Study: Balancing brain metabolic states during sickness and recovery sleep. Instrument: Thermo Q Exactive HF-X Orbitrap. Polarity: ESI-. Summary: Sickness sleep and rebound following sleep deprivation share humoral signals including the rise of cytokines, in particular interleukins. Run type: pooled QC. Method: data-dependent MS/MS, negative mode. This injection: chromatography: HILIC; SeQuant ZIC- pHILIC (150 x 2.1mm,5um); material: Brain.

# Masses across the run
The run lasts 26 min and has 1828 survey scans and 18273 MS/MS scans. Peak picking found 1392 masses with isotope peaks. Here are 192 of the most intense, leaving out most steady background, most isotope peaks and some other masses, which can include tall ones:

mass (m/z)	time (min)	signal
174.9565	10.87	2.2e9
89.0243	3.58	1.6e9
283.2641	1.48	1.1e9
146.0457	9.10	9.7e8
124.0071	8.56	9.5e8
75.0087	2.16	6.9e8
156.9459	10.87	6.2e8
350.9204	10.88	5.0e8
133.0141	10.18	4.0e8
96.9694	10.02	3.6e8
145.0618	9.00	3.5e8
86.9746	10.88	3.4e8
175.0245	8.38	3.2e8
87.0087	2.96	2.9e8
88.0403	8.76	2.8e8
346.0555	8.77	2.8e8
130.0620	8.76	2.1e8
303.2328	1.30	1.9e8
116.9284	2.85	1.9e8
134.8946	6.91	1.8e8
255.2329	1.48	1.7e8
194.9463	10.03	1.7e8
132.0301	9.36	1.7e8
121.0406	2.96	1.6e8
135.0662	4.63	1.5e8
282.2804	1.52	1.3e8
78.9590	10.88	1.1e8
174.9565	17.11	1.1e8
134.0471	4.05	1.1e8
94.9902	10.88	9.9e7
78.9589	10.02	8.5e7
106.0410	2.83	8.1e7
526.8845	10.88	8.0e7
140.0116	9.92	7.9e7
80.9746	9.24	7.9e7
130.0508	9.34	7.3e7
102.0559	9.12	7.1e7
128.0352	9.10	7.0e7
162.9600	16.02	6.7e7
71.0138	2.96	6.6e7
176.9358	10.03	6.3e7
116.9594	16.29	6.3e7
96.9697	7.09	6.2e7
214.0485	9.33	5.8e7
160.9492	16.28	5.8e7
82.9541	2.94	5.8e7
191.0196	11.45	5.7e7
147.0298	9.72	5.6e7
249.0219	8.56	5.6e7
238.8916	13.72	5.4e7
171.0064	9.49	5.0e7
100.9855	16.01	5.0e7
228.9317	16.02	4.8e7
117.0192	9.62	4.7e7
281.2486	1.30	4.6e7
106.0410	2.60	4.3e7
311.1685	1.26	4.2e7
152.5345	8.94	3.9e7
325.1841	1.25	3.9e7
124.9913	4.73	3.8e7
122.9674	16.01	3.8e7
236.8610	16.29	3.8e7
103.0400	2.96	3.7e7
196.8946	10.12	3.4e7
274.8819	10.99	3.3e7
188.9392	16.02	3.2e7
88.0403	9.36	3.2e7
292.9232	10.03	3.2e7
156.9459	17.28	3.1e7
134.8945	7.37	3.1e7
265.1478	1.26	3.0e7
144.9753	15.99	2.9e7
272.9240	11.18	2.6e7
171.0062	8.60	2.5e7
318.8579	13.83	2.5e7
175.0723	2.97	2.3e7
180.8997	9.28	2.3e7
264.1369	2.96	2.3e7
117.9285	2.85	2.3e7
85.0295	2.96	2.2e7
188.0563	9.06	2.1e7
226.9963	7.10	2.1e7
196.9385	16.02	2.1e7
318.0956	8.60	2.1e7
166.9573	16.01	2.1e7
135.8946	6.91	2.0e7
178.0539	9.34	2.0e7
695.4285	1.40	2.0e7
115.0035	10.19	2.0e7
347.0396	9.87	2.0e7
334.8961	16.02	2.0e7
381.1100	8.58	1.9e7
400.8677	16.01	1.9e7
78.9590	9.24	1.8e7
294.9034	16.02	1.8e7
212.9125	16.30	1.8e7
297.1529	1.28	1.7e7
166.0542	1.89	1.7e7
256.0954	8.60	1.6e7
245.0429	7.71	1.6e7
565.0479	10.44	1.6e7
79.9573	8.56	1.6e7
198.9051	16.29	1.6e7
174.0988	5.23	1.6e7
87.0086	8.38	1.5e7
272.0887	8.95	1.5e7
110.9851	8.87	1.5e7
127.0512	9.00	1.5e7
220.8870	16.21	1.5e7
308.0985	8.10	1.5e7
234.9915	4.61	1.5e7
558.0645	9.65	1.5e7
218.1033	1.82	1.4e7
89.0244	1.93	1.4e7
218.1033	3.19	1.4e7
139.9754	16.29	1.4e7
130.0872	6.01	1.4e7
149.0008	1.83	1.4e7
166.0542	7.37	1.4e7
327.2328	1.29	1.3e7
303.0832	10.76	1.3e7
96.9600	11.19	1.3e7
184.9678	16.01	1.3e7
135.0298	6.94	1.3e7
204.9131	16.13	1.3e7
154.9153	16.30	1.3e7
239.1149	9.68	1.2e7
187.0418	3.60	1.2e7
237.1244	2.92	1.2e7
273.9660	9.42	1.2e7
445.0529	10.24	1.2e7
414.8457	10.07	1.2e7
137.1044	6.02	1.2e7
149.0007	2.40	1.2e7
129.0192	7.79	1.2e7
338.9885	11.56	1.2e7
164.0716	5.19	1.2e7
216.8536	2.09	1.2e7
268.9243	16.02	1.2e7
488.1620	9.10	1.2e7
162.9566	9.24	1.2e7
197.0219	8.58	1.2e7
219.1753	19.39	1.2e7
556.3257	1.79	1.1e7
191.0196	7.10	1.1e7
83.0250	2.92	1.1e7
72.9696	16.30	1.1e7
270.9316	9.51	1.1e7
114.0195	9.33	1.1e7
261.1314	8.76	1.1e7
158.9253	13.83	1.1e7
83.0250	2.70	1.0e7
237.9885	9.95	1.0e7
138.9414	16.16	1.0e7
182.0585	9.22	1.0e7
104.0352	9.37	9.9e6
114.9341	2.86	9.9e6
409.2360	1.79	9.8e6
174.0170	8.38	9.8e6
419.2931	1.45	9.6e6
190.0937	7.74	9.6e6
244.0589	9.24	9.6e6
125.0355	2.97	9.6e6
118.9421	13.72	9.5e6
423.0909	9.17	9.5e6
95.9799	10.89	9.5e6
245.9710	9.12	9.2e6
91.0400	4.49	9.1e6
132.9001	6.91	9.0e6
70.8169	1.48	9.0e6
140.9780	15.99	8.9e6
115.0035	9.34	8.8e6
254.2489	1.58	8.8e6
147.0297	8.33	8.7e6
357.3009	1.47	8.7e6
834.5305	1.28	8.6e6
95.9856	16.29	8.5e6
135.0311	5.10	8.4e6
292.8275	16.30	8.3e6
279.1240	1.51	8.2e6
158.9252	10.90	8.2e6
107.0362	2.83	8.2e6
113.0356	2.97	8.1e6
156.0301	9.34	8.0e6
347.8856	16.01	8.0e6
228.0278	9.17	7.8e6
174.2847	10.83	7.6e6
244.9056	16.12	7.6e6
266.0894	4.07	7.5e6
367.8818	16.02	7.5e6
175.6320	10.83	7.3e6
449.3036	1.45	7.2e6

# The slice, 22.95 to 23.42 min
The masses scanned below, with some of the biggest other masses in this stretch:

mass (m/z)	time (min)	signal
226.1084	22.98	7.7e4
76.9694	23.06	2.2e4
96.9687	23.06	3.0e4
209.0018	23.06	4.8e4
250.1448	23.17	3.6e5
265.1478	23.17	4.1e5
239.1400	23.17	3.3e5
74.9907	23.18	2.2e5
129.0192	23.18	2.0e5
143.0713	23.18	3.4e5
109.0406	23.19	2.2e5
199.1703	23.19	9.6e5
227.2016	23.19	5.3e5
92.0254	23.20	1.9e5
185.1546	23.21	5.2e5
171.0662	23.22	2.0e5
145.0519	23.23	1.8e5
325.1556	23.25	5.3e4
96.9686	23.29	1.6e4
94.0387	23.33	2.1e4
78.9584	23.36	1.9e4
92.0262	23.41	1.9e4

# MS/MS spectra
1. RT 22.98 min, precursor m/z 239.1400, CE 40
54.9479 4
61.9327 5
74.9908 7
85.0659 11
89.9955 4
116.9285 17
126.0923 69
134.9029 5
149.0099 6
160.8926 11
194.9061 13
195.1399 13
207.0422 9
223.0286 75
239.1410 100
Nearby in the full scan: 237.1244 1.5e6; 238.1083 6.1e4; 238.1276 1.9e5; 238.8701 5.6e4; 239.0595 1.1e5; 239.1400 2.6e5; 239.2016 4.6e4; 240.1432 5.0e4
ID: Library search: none. No formula scored well. The spectrum may be mixed.

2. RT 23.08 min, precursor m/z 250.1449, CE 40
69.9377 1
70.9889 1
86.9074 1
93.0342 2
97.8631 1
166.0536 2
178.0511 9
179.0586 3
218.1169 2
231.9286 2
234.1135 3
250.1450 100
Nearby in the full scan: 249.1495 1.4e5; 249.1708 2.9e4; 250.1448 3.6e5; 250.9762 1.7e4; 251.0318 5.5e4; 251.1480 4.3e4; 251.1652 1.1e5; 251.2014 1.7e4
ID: Ion formula probably C14H20NO3-. This spectrum alone may not be enough to confirm it.
Peaks: 93.0342: C6H5O-; 178.0511: C9H8NO3- loss of C5H12; 179.0586: C9H9NO3-•; 234.1135: C13H16NO3- loss of CH4; 250.1450: C14H20NO3- (precursor)

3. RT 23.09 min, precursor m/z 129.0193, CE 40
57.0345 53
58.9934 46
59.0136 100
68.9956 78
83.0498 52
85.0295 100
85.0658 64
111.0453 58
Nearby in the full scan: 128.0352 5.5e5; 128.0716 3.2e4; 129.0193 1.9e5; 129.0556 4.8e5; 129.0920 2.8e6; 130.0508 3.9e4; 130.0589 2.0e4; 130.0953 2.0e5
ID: Ion formula C5H5O4-; adduct and structure open. The spectrum may be mixed.

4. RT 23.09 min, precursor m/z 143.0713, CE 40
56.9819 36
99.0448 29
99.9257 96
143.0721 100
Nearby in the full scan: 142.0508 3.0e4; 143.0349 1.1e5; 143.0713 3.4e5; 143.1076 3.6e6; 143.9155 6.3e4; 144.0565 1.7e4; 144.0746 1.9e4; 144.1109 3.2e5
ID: Ion formula C7H11O3-; adduct and structure open. The spectrum may be mixed.

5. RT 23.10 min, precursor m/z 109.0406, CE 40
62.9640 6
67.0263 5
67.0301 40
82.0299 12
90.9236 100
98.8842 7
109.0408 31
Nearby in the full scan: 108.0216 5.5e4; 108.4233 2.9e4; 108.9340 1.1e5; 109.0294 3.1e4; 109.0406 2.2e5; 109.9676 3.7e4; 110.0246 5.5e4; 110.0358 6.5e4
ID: C5H5N2O-; most likely C5H6N2O as [M-H]-. No structure assigned.

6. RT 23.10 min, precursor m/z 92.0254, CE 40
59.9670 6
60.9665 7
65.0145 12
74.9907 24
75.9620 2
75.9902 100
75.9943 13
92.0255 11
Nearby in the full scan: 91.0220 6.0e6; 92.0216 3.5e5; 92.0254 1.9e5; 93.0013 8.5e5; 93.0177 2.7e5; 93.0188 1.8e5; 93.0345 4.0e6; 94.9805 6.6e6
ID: Ion formula probably C4H2N3-. May be an in-source fragment. Some main peaks are unassigned, so the spectrum may be mixed. The spectrum may be mixed.

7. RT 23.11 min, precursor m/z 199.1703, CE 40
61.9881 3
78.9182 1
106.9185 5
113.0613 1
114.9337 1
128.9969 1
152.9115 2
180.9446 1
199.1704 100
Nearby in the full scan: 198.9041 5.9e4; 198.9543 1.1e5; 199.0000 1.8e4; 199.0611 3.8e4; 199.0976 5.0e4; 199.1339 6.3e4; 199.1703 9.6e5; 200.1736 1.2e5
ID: Ion formula C12H23O2-; adduct and structure open.

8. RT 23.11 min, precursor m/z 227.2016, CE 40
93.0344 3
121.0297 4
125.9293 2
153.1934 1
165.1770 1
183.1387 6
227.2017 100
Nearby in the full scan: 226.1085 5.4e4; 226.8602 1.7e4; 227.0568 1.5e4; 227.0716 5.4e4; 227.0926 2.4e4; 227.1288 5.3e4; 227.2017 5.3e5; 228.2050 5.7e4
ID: C14H27O2-; most likely C14H28O2 as [M-H]-. No structure assigned.

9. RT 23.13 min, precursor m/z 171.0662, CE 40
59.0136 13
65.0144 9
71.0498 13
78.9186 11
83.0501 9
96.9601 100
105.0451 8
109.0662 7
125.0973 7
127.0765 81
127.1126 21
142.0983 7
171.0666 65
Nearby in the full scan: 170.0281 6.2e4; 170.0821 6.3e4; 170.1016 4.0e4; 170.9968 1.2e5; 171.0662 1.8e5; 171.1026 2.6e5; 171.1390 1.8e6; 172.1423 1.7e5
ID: Ion formula C8H11O4-; adduct and structure open. The spectrum may be mixed.

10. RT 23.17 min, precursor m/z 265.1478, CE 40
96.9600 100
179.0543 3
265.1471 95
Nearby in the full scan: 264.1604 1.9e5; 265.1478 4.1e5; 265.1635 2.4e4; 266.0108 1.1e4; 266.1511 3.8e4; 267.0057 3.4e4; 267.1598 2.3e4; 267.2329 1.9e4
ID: [M-H]- of C12H26O4S; a weak lead is Dodecyl sulfate, CCCCCCCCCCCCOS(=O)(=O)O or something close to it. Class: Organic sulfuric acids and derivatives.
Peaks: 96.9600: HO4S-; 265.1471: C12H25O4S- (precursor)

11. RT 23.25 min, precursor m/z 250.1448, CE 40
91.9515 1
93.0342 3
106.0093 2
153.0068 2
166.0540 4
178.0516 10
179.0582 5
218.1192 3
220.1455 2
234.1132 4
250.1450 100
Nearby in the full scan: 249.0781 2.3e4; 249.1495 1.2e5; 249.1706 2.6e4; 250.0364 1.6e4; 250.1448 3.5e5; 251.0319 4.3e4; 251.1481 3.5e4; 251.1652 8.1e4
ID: C14H20NO3-; most likely C14H21NO3 as [M-H]-. No structure assigned.
Peaks: 93.0342: C6H5O-; 178.0516: C9H8NO3- loss of C5H12; 179.0582: C9H9NO3-•; 218.1192: C13H16NO2- loss of CH4O; 234.1132: C13H16NO3- loss of CH4; 250.1450: C14H20NO3- (precursor)

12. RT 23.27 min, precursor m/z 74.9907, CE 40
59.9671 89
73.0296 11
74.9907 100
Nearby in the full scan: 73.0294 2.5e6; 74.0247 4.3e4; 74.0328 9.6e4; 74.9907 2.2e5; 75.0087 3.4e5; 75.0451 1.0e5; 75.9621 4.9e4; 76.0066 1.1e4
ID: C2H3OS-; most likely C2H4OS as [M-H]-. No structure assigned. The spectrum may be mixed.
Structure candidates for C2H4OS [M-H]-, most likely first: Thioacetic acid, CC(=O)S 55%; something else 45%

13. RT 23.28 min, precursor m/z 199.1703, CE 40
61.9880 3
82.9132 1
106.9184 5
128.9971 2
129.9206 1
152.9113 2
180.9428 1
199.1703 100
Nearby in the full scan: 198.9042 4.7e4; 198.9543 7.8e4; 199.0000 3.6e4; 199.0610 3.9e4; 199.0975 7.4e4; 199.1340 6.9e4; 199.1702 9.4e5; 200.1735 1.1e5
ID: Ion formula C12H23O2-; adduct and structure open.

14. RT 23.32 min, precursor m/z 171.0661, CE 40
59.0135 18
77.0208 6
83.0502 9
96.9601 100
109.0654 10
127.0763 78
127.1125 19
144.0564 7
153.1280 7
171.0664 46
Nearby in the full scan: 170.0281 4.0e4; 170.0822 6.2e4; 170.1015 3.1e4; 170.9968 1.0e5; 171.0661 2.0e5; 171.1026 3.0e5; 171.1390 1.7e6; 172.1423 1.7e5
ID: Ion formula C8H11O4-; adduct and structure open. The spectrum may be mixed.

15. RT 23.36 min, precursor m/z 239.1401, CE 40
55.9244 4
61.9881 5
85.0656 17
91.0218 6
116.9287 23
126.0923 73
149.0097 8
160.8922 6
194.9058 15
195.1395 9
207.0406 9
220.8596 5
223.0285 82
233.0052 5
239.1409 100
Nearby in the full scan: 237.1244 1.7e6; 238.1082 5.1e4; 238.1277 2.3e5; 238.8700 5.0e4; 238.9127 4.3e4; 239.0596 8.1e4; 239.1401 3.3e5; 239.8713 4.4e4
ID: Ion formula probably C12H19N2O3-.

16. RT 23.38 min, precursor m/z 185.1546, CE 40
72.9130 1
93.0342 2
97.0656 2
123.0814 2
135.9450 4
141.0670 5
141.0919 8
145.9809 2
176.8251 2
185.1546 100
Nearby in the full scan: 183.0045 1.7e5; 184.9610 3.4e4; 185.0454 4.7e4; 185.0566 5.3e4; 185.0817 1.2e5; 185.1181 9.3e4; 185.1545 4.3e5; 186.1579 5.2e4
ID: C11H21O2-; most likely C11H22O2 as [M-H]-. No structure assigned.

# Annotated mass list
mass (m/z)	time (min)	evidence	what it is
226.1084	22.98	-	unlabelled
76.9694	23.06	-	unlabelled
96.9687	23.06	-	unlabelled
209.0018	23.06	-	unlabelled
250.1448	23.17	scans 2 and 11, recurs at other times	probably C14H21NO3 [M-H]- (perhaps background, or a peak's tail)
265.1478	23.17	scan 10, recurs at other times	tentatively Dodecyl sulfate or an isomer, C12H26O4S [M-H]-, usually a lab contaminant (perhaps background, or a peak's tail)
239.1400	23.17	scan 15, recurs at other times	tentatively C12H19N2O3- (perhaps background, or a peak's tail)
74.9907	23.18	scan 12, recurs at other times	probably C2H4OS [M-H]- (the spectrum may be mixed) (perhaps background, or a peak's tail)
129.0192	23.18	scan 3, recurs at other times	probably C5H5O4- (the spectrum may be mixed) (perhaps background, or a peak's tail)
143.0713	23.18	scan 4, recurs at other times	probably C7H11O3- (the spectrum may be mixed) (perhaps background, or a peak's tail)
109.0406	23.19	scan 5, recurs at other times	probably C5H6N2O [M-H]- (perhaps background, or a peak's tail)
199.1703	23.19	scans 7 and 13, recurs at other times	probably C12H23O2- (perhaps background, or a peak's tail)
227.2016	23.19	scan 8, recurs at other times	probably C14H28O2 [M-H]- (perhaps background, or a peak's tail)
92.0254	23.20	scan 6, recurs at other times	tentatively C4H2N3- (the spectrum may be mixed) (perhaps background, or a peak's tail)
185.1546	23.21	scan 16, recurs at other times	probably C11H22O2 [M-H]- (perhaps background, or a peak's tail)
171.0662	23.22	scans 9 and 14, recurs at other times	probably C8H11O4- (the spectrum may be mixed) (perhaps background, or a peak's tail)
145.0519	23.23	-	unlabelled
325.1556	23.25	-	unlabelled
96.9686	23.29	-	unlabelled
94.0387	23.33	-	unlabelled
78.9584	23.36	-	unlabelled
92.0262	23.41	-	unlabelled